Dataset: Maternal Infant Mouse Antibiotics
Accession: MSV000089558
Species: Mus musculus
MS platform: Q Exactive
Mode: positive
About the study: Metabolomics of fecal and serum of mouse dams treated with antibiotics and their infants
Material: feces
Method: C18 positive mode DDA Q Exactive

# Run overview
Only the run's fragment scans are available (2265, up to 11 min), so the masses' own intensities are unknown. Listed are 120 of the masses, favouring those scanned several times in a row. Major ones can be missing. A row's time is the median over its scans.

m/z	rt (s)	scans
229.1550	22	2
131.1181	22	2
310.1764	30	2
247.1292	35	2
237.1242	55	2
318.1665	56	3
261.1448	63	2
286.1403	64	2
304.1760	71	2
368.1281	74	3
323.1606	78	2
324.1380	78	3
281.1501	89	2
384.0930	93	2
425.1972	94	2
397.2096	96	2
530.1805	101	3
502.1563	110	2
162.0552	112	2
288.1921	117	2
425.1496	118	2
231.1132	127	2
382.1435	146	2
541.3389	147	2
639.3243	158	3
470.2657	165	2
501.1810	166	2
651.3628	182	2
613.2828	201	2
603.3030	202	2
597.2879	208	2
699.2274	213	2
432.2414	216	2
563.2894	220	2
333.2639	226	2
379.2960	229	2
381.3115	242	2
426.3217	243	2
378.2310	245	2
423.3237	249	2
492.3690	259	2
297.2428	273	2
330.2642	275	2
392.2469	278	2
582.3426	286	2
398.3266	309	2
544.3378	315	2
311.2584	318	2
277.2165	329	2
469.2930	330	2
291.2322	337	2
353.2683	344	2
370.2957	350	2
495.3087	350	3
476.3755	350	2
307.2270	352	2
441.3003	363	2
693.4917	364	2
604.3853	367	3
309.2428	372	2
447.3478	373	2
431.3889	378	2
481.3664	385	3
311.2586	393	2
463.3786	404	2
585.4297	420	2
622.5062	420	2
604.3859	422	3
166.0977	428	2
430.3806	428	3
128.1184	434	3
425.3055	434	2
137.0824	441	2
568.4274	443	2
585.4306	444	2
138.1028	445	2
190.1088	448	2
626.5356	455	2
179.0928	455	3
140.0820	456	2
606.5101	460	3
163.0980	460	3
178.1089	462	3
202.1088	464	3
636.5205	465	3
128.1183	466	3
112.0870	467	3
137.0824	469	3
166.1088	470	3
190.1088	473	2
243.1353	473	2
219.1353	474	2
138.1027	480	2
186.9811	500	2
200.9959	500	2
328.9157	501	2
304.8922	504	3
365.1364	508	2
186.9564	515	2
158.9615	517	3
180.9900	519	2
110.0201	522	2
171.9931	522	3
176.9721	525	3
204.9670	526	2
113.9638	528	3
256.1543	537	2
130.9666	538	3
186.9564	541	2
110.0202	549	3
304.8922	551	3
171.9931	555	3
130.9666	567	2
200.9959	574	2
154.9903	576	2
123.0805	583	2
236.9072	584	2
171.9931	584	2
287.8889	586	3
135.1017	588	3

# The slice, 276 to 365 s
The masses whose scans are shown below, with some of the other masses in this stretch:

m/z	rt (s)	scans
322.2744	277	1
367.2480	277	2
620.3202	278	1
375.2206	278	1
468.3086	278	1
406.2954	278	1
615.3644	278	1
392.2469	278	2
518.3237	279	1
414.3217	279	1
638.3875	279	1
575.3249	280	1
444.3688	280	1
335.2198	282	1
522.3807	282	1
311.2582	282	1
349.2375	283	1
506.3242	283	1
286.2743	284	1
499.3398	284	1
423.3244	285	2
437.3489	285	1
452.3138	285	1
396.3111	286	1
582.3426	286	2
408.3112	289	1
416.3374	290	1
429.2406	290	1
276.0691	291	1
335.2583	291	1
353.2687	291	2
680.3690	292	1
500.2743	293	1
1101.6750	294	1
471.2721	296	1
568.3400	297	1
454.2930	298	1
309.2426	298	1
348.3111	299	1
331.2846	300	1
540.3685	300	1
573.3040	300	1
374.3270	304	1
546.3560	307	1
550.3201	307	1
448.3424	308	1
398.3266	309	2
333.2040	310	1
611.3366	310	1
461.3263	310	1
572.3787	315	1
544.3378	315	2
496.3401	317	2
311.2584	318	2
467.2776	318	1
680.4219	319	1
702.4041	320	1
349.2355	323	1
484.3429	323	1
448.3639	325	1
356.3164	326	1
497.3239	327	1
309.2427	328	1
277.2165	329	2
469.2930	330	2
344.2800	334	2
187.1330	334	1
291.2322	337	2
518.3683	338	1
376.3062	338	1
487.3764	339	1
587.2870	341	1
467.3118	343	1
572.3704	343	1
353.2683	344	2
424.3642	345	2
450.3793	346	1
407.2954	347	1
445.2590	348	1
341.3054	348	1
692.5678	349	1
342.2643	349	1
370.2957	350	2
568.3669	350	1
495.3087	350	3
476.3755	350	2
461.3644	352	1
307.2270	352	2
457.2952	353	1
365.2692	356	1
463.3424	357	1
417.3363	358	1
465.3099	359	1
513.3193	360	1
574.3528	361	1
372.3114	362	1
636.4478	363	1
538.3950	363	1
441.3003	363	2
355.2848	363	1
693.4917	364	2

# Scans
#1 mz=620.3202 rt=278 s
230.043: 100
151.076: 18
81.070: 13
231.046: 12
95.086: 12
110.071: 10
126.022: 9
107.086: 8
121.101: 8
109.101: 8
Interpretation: Fragments with one fitting formula: 151.076 C9H11O2+, 121.101 C9H13+, 110.071 C5H8N3+, 109.101 C8H13+, 107.086 C8H11+, 95.086 C7H11+, 81.070 C6H9+.

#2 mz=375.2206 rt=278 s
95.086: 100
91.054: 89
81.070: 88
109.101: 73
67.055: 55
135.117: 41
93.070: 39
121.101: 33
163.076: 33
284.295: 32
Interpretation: Tentative composition C19H35O5S+. Another ion of the same compound would help confirm this.
Fragment ions:
- 163.076 C10H11O2+
- 135.117 C10H15+
- 121.101 C9H13+
- 109.101 C8H13+
- 95.086 C7H11+
- 93.070 C7H9+
- 91.054 C7H7+
- 81.070 C6H9+
- 67.055 C5H7+

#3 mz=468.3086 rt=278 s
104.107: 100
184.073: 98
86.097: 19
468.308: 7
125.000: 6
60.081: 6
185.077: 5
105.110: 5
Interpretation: lysophosphatidylcholine; LPC 14:0; C22H46NO7P; [M+H]+.
Fragment ions:
- 468.308 precursor
- 184.073 C5H15NO4P+
- 125.000 C2H6O4P+
- 104.107 C5H14NO+
- 86.097 C5H12N+
- 60.081 C3H10N+

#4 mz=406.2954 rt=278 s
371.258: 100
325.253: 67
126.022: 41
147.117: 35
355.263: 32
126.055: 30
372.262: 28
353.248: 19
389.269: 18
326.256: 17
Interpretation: The ion is C24H40NO4+.
Fragment ions:
- 389.269 C24H37O4+
- 371.258 C24H35O3+
- 353.248 C24H33O2+
- 325.253 C23H33O+
- 147.117 C11H15+

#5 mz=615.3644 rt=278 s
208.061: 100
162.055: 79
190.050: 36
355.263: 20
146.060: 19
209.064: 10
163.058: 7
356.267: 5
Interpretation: Tentative composition C34H51N2O8+. Likely class: Steroids and steroid derivatives.
Fragment ions:
- 355.263 C24H35O2+
- 208.061 C10H10NO4+
- 190.050 C10H8NO3+
- 162.055 C9H8NO2+
- 146.060 C9H8NO+

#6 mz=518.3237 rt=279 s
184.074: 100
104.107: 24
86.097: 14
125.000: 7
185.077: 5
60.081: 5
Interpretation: [M+H]+ of LPC 18:3, C26H48NO7P (rule-based lipid annotation).
Fragment ions:
- 184.074 C5H15NO4P+
- 125.000 C2H6O4P+
- 104.107 C5H14NO+
- 86.097 C5H12N+
- 60.081 C3H10N+

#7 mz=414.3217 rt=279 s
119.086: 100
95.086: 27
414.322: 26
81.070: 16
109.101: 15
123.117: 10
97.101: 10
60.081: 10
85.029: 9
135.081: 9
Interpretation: The ion is C23H44NO5+.
Fragment ions:
- 414.322 precursor
- 135.081 C9H11O+
- 123.117 C9H15+
- 119.086 C9H11+
- 109.101 C8H13+
- 97.101 C7H13+
- 95.086 C7H11+
- 85.029 C4H5O2+
- 81.070 C6H9+
- 60.081 C3H10N+

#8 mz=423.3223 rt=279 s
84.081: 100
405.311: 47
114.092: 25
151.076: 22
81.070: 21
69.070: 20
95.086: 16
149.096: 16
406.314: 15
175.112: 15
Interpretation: Tentative composition C24H43N2O4+.
Fragment ions:
- 405.311 C24H41N2O3+
- 175.112 C12H15O+
- 151.076 C9H11O2+
- 149.096 C10H13O+
- 114.092 C6H12NO+
- 95.086 C7H11+
- 84.081 C5H10N+
- 81.070 C6H9+
- 69.070 C5H9+

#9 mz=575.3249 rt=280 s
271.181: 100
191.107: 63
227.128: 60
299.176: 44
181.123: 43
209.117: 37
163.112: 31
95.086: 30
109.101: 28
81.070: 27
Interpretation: Fragments with one fitting formula: 163.112 C11H15O+, 109.101 C8H13+, 95.086 C7H11+, 81.070 C6H9+.

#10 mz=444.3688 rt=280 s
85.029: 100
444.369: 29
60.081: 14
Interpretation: Lipid: CAR 18:0;O (C25H49NO5, [M+H]+).
Fragment ions:
- 444.369 precursor
- 85.029 C4H5O2+
- 60.081 C3H10N+

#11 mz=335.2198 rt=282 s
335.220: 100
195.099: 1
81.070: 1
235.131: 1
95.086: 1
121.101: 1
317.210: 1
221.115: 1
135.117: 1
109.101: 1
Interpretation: Ion C18H32NaO4+, likely [M+Na]+ of C18H32O4; structure open.
Chance of each structure for C18H32O4 [M+Na]+:
- 9-hydroxy-9-[(1E,3Z)-nona-1,3-dienoxy]nonanoic acid, CCCCCC=CC=COC(O)CCCCCCCC(=O)O: 0.07
- other: 0.93
Fragment ions:
- 335.220 precursor
- 317.210 C18H30NaO3+
- 235.131 C12H20NaO3+
- 221.115 C11H18NaO3+
- 195.099 C9H16NaO3+
- 135.117 C10H15+
- 121.101 C9H13+
- 109.101 C8H13+
- 95.086 C7H11+
- 81.070 C6H9+

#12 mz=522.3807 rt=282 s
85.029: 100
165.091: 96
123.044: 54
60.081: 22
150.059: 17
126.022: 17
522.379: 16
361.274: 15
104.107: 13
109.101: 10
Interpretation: Ion C30H52NO6+, likely [M+H]+ of C30H51NO6; structure open.
Chance of each structure for C30H51NO6 [M+H]+:
- C[N+](C)(C)CC(CC(=O)[O-])OC(=O)CCCCCCCCCCCCCCCCc1cc(O)cc(O)c1 (in silico): 0.13
- CC(CCCCCCCCCCCCCCc1cc(O)cc(O)c1)C(=O)OC(CC(=O)[O-])C[N+](C)(C)C (in silico): 0.04
- other: 0.83
Fragment ions:
- 522.379 precursor
- 361.274 C23H37O3+
- 165.091 C10H13O2+
- 123.044 C7H7O2+
- 109.101 C8H13+
- 104.107 C5H14NO+
- 85.029 C4H5O2+
- 60.081 C3H10N+

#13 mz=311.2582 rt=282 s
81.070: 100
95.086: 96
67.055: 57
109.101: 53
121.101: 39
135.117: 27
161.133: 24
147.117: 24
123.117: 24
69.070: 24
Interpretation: The ion is C19H35O3+.
Fragment ions:
- 161.133 C12H17+
- 147.117 C11H15+
- 135.117 C10H15+
- 123.117 C9H15+
- 121.101 C9H13+
- 109.101 C8H13+
- 95.086 C7H11+
- 81.070 C6H9+
- 69.070 C5H9+
- 67.055 C5H7+

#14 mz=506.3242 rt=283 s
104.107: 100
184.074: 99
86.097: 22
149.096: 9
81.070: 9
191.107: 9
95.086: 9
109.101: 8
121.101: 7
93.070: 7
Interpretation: Level 3: LPC 17:2 | C25H48NO7P | [M+H]+.
Fragment ions:
- 191.107 C12H15O2+
- 184.074 C5H15NO4P+
- 149.096 C10H13O+
- 121.101 C9H13+
- 109.101 C8H13+
- 104.107 C5H14NO+
- 95.086 C7H11+
- 93.070 C7H9+
- 86.097 C5H12N+
- 81.070 C6H9+

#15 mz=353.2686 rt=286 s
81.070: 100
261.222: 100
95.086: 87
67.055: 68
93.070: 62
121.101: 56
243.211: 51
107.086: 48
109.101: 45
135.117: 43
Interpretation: A weak lead: MG 18:3, C21H36O4, [M+H]+.
Fragment ions:
- 261.222 C18H29O+
- 243.211 C18H27+
- 135.117 C10H15+
- 121.101 C9H13+
- 109.101 C8H13+
- 107.086 C8H11+
- 95.086 C7H11+
- 93.070 C7H9+
- 81.070 C6H9+
- 67.055 C5H7+

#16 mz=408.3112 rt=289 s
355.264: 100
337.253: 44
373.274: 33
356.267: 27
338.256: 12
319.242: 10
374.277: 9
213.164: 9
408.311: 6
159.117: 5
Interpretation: Tentatively 7alpha-hydroxy-3-oxo-5beta-cholan-24-oate, CC(CCC(=O)O)C1CCC2C3C(O)CC4CC(=O)CCC4(C)C3CCC12C or a related isomer (C24H38O4, [M+NH4]+).
Fragment ions:
- 408.311 precursor
- 373.274 C24H37O3+
- 355.264 C24H35O2+
- 337.253 C24H33O+
- 319.242 C24H31+
- 213.164 C16H21+
- 159.117 C12H15+

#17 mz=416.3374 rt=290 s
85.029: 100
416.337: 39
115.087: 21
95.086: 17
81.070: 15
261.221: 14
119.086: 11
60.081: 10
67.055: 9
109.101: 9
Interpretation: Level 3: CAR 16:0;O | C23H45NO5 | [M+H]+.
Fragment ions:
- 416.337 precursor
- 119.086 C9H11+
- 109.101 C8H13+
- 95.086 C7H11+
- 85.029 C4H5O2+
- 81.070 C6H9+
- 67.055 C5H7+
- 60.081 C3H10N+

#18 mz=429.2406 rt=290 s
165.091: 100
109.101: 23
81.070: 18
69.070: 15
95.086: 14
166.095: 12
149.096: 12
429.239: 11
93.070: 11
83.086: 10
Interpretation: Comes out with scan 16, and together they fit one molecule, C24H38O4, as [M+NH4]+ there and [M+K]+ here. Without that clue: Ranked ion formulas (unconfirmed): C22H38O6P+ 0.66; C27H34NaO3+ 0.09. The first would be C22H37O6P as [M+H]+. Under C22H38O6P+: fragment formulas: 165.091 C10H13O2+, 149.096 C10H13O+, 109.101 C8H13+, 95.086 C7H11+, 93.070 C7H9+, 83.086 C6H11+, 81.070 C6H9+, 69.070 C5H9+. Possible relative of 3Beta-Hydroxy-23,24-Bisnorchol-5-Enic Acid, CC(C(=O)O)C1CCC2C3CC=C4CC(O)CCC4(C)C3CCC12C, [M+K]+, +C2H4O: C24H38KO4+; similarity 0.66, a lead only.

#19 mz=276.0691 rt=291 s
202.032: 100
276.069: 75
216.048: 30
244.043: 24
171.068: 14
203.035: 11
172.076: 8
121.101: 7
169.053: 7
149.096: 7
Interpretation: The ion is C14H14NO3S+.
Fragment ions:
- 276.069 precursor
- 244.043 C13H10NO2S+
- 216.048 C12H10NOS+
- 202.032 C11H8NOS+
- 172.076 C11H10NO+
- 171.068 C11H9NO+•

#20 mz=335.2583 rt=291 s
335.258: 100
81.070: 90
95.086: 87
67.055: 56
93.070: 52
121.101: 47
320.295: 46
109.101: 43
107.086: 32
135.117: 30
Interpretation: Appears at about the same time as scan 15, and together they fit one molecule, C21H36O4, as [M+H]+ there and [M+H-H2O]+ here. The ion is then C21H35O3+.
Fragment ions:
- 335.258 precursor
- 135.117 C10H15+
- 121.101 C9H13+
- 109.101 C8H13+
- 107.086 C8H11+
- 95.086 C7H11+
- 93.070 C7H9+
- 81.070 C6H9+
- 67.055 C5H7+

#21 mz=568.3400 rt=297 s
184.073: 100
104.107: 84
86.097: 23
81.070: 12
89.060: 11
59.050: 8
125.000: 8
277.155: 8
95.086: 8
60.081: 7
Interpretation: Level 3: LPC 22:6 | C30H50NO7P | [M+H]+.
Fragment ions:
- 184.073 C5H15NO4P+
- 125.000 C2H6O4P+
- 104.107 C5H14NO+
- 95.086 C7H11+
- 86.097 C5H12N+
- 81.070 C6H9+
- 60.081 C3H10N+
- 59.050 C3H7O+

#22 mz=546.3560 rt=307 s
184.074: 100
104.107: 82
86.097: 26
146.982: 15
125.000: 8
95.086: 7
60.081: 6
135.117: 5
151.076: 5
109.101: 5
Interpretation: The ion is C28H53NO7P+. Likely class: Glycerophospholipids.
Fragment ions:
- 184.074 C5H15NO4P+
- 151.076 C9H11O2+
- 135.117 C10H15+
- 125.000 C2H6O4P+
- 109.101 C8H13+
- 104.107 C5H14NO+
- 95.086 C7H11+
- 86.097 C5H12N+
- 60.081 C3H10N+

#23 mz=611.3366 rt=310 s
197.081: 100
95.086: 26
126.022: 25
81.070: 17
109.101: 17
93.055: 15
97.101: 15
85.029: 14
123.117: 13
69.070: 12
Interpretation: Tentative composition C31H51N2O8S+. Another ion of the same compound would help confirm this.
Fragment ions:
- 197.081 C10H13O4+
- 126.022 C2H8NO3S+
- 123.117 C9H15+
- 109.101 C8H13+
- 97.101 C7H13+
- 95.086 C7H11+
- 93.055 C3H9O3+
- 85.029 C4H5O2+
- 81.070 C6H9+
- 69.070 C5H9+

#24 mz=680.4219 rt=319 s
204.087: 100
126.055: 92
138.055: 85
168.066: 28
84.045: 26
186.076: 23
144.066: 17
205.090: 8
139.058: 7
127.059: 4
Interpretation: Fragments with one fitting formula: 168.066 C8H10NO3+, 144.066 C6H10NO3+, 138.055 C7H8NO2+, 126.055 C6H8NO2+, 84.045 C4H6NO+.

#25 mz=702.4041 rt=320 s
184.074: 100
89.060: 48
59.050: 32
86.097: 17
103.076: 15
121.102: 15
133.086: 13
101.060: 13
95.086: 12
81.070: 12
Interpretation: Fragments with one fitting formula: 133.086 C6H13O3+, 121.102 C9H13+, 103.076 C5H11O2+, 101.060 C5H9O2+, 95.086 C7H11+, 89.060 C4H9O2+, 86.097 C5H12N+, 81.070 C6H9+, 59.050 C3H7O+. Ranked ion formulas (unconfirmed): C33H61NNaO13+ 0.08.

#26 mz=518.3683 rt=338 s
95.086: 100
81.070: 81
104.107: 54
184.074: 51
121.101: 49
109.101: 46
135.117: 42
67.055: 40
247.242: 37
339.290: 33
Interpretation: Ranked ion formulas (unconfirmed): C27H52NO8+ 0.52. Under C27H52NO8+: fragment formulas: 339.290 C21H39O3+, 247.242 C18H31+, 135.117 C10H15+, 121.101 C9H13+, 109.101 C8H13+, 95.086 C7H11+, 81.070 C6H9+, 67.055 C5H7+.

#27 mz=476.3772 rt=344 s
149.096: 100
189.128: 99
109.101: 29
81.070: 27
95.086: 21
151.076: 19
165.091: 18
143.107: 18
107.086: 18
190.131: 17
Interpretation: Ranked ion formulas (unconfirmed): C26H54NO4S+ 0.82. Under C26H54NO4S+: fragments: 189.128 C13H17O+, 165.091 C10H13O2+, 151.076 C9H11O2+, 149.096 C10H13O+, 143.107 C8H15O2+, 109.101 C8H13+, 107.086 C8H11+, 95.086 C7H11+, 81.070 C6H9+.

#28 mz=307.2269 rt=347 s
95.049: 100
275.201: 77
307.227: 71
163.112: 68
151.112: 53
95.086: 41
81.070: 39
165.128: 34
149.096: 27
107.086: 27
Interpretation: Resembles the [M+H-H2O]+ spectrum of FA 18:3;O2 (m/z 293.2111); the precursor differs by +CH2. That gives C19H31O3+. Suggests one more CH2 (methylated form or homolog). The scaffold is a hypothesis.
Fragment ions:
- 307.227 precursor
- 275.201 C18H27O2+
- 165.128 C11H17O+
- 163.112 C11H15O+
- 151.112 C10H15O+
- 149.096 C10H13O+
- 107.086 C8H11+
- 95.086 C7H11+
- 95.049 C6H7O+
- 81.070 C6H9+

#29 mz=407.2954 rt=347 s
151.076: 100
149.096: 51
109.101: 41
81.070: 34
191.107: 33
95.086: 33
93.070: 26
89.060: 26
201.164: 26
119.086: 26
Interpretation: The ion is C28H39O2+.
Fragment ions:
- 201.164 C15H21+
- 191.107 C12H15O2+
- 151.076 C9H11O2+
- 149.096 C10H13O+
- 119.086 C9H11+
- 109.101 C8H13+
- 95.086 C7H11+
- 93.070 C7H9+
- 81.070 C6H9+

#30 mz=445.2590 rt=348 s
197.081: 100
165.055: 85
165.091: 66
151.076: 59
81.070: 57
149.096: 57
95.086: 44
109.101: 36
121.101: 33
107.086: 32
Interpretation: Fragments with one fitting formula: 165.091 C10H13O2+, 151.076 C9H11O2+, 149.096 C10H13O+, 121.101 C9H13+, 109.101 C8H13+, 107.086 C8H11+, 95.086 C7H11+, 81.070 C6H9+.

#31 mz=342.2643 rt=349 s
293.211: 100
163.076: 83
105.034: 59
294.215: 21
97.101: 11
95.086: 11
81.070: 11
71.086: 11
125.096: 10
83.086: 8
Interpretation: A weak lead: FA 19:3;O2, C19H32O4, [M+NH4]+.
Fragment ions:
- 293.211 C18H29O3+
- 163.076 C10H11O2+
- 125.096 C8H13O+
- 105.034 C7H5O+
- 97.101 C7H13+
- 95.086 C7H11+
- 83.086 C6H11+
- 81.070 C6H9+
- 71.086 C5H11+

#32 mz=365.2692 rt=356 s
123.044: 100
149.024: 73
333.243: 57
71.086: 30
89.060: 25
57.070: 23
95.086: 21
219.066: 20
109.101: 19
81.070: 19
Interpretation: Ion C22H37O4+, likely [M+H]+ of C22H36O4; structure open.
Fragment ions:
- 333.243 C21H33O3+
- 149.024 C8H5O3+
- 123.044 C7H7O2+
- 109.101 C8H13+
- 95.086 C7H11+
- 81.070 C6H9+
- 71.086 C5H11+
- 57.070 C4H9+

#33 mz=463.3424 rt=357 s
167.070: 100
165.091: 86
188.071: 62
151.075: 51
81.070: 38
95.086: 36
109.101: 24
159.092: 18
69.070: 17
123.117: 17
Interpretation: The ion is C28H47O5+.
Fragment ions:
- 167.070 C9H11O3+
- 165.091 C10H13O2+
- 151.075 C9H11O2+
- 123.117 C9H15+
- 109.101 C8H13+
- 95.086 C7H11+
- 81.070 C6H9+
- 69.070 C5H9+

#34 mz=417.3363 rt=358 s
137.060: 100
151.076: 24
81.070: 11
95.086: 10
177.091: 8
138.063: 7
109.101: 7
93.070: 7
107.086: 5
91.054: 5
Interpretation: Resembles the [M+H]+ spectrum of Vitamin D3 (C=C1CCC(O)CC1=CC=C1CCCC2(C)C1CCC2C(C)CCCC(C)C, m/z 385.3465); the precursor differs by +O2. So [M+H]+ of C27H44O3. Treat the relationship as a lead only.
Fragment ions:
- 177.091 C11H13O2+
- 151.076 C9H11O2+
- 137.060 C8H9O2+
- 109.101 C8H13+
- 107.086 C8H11+
- 95.086 C7H11+
- 93.070 C7H9+
- 91.054 C7H7+
- 81.070 C6H9+

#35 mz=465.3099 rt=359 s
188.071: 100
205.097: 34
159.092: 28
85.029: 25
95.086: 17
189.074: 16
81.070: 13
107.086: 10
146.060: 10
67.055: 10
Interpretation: Level 4: C29H40N2O3 | [M+H]+.
Fragment ions:
- 205.097 C11H13N2O2+
- 188.071 C11H10NO2+
- 159.092 C10H11N2+
- 146.060 C9H8NO+
- 107.086 C8H11+
- 95.086 C7H11+
- 85.029 C4H5O2+
- 81.070 C6H9+
- 67.055 C5H7+

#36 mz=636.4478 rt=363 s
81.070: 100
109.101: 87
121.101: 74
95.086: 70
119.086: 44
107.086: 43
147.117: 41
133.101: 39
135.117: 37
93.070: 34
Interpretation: Ion C36H62NO8+, likely [M+NH4]+ of C36H58O8; structure open.
Fragment ions:
- 147.117 C11H15+
- 135.117 C10H15+
- 133.101 C10H13+
- 121.101 C9H13+
- 119.086 C9H11+
- 109.101 C8H13+
- 107.086 C8H11+
- 95.086 C7H11+
- 93.070 C7H9+
- 81.070 C6H9+

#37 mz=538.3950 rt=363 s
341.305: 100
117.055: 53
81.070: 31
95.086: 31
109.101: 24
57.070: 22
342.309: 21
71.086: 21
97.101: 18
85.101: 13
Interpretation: Likely the lipid MGMG 18:0 (C27H52O9, [M+NH4]+).
Fragment ions:
- 341.305 C21H41O3+
- 117.055 C5H9O3+
- 109.101 C8H13+
- 97.101 C7H13+
- 95.086 C7H11+
- 85.101 C6H13+
- 81.070 C6H9+
- 71.086 C5H11+
- 57.070 C4H9+

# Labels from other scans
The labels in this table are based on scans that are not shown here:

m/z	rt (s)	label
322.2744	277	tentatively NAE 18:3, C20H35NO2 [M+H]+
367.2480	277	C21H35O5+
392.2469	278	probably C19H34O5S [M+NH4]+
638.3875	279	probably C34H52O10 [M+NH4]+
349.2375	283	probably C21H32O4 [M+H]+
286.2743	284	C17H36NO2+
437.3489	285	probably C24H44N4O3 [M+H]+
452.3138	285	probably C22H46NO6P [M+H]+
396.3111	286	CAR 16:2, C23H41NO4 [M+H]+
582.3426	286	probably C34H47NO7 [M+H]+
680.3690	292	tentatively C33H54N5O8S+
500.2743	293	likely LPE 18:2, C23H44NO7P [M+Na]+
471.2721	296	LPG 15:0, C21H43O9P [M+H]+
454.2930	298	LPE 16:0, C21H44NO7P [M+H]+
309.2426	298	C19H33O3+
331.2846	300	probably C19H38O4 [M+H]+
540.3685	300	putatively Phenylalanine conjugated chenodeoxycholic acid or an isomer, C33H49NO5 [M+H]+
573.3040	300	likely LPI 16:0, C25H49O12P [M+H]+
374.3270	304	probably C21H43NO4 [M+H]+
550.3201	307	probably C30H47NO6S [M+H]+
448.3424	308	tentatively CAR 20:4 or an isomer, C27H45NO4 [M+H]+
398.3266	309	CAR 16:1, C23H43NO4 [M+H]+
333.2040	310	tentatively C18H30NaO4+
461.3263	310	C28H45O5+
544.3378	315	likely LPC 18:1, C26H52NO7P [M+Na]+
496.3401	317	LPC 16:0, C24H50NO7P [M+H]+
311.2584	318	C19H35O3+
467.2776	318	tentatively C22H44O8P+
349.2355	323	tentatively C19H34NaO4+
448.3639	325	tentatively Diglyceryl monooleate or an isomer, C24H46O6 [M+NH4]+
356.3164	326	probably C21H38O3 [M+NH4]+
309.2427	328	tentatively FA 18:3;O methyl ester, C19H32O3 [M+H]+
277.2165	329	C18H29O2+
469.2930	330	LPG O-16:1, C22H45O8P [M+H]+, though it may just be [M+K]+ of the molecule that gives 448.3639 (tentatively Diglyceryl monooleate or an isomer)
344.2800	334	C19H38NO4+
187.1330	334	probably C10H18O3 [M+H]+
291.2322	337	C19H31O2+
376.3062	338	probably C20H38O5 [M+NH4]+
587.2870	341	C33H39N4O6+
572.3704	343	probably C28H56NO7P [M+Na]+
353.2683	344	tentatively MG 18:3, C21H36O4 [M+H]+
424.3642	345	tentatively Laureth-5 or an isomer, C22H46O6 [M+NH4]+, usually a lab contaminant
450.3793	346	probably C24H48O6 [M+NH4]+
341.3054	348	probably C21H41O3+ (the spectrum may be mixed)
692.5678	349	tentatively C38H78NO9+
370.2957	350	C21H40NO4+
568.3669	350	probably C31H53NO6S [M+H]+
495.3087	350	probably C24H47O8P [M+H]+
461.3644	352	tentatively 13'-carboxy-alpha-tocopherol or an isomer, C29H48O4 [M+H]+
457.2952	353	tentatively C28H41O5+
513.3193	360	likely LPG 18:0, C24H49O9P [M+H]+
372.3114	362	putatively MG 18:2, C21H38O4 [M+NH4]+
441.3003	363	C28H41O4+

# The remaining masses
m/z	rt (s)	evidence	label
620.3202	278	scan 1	not assigned
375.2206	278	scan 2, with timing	probably [M+H]+ of the molecule that gives 392.2469 (C19H34O5S)
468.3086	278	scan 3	LPC 14:0, C22H46NO7P [M+H]+
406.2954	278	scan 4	C24H40NO4+
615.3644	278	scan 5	tentatively C34H51N2O8+
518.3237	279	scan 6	LPC 18:3, C26H48NO7P [M+H]+
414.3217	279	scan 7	C23H44NO5+
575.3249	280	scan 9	not assigned
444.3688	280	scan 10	CAR 18:0;O, C25H49NO5 [M+H]+
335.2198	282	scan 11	probably C18H32O4 [M+Na]+
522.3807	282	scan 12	probably C30H51NO6 [M+H]+
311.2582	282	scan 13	C19H35O3+
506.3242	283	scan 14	LPC 17:2, C25H48NO7P [M+H]+
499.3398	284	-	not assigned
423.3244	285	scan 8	tentatively C24H43N2O4+
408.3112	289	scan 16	tentatively 7alpha-hydroxy-3-oxo-5beta-cholan-24-oate or an isomer, C24H38O4 [M+NH4]+
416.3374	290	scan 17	CAR 16:0;O, C23H45NO5 [M+H]+
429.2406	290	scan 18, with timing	probably [M+K]+ of the molecule that gives 408.3112 (tentatively 7alpha-hydroxy-3-oxo-5beta-cholan-24-oate or an isomer)
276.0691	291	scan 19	C14H14NO3S+
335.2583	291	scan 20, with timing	probably [M+H-H2O]+ of the molecule that gives 353.2687 (tentatively MG 18:3)
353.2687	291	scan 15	tentatively MG 18:3, C21H36O4 [M+H]+
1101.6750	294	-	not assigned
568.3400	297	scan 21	LPC 22:6, C30H50NO7P [M+H]+
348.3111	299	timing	probably [M+NH4]+ of the molecule that gives 331.2846 (C19H38O4)
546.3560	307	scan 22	C28H53NO7P+
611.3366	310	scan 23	tentatively C31H51N2O8S+
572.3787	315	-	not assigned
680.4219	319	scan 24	not assigned
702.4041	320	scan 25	not assigned
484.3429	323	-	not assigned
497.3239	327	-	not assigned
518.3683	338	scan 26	not assigned
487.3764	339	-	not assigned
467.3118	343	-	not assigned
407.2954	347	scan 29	C28H39O2+
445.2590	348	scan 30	not assigned
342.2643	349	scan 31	tentatively FA 19:3;O2, C19H32O4 [M+NH4]+
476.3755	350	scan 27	not assigned
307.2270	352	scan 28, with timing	probably [M+H-H2O]+ of the molecule that gives 342.2643 (tentatively FA 19:3;O2)
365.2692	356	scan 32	probably C22H36O4 [M+H]+
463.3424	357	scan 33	C28H47O5+
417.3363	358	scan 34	probably C27H44O3 [M+H]+
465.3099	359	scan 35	probably C29H40N2O3 [M+H]+
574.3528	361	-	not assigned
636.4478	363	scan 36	probably C36H58O8 [M+NH4]+
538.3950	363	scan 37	likely MGMG 18:0, C27H52O9 [M+NH4]+
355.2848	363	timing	probably [M+H]+ of the molecule that gives 372.3114 (putatively MG 18:2)
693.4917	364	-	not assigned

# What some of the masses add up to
- At 278 s, 2 masses probably come from one molecule, C19H34O5S: 392.2469 [M+NH4]+ and 375.2206 [M+H]+.
- At 289 s, 2 masses probably come from one molecule, tentatively 7alpha-hydroxy-3-oxo-5beta-cholan-24-oate or an isomer (C24H38O4): 408.3112 [M+NH4]+ and 429.2406 [M+K]+.
- At 291 s, 2 masses probably come from one molecule, tentatively MG 18:3 (C21H36O4): 353.2687 [M+H]+ and 335.2583 [M+H-H2O]+.
- At 300 s, 2 masses probably come from one molecule, C19H38O4: 331.2846 [M+H]+ and 348.3111 [M+NH4]+.
- At 349 s, 2 masses probably come from one molecule, tentatively FA 19:3;O2 (C19H32O4): 342.2643 [M+NH4]+ and 307.2270 [M+H-H2O]+.
- At 362 s, 2 masses probably come from one molecule, putatively MG 18:2 (C21H38O4): 372.3114 [M+NH4]+ and 355.2848 [M+H]+.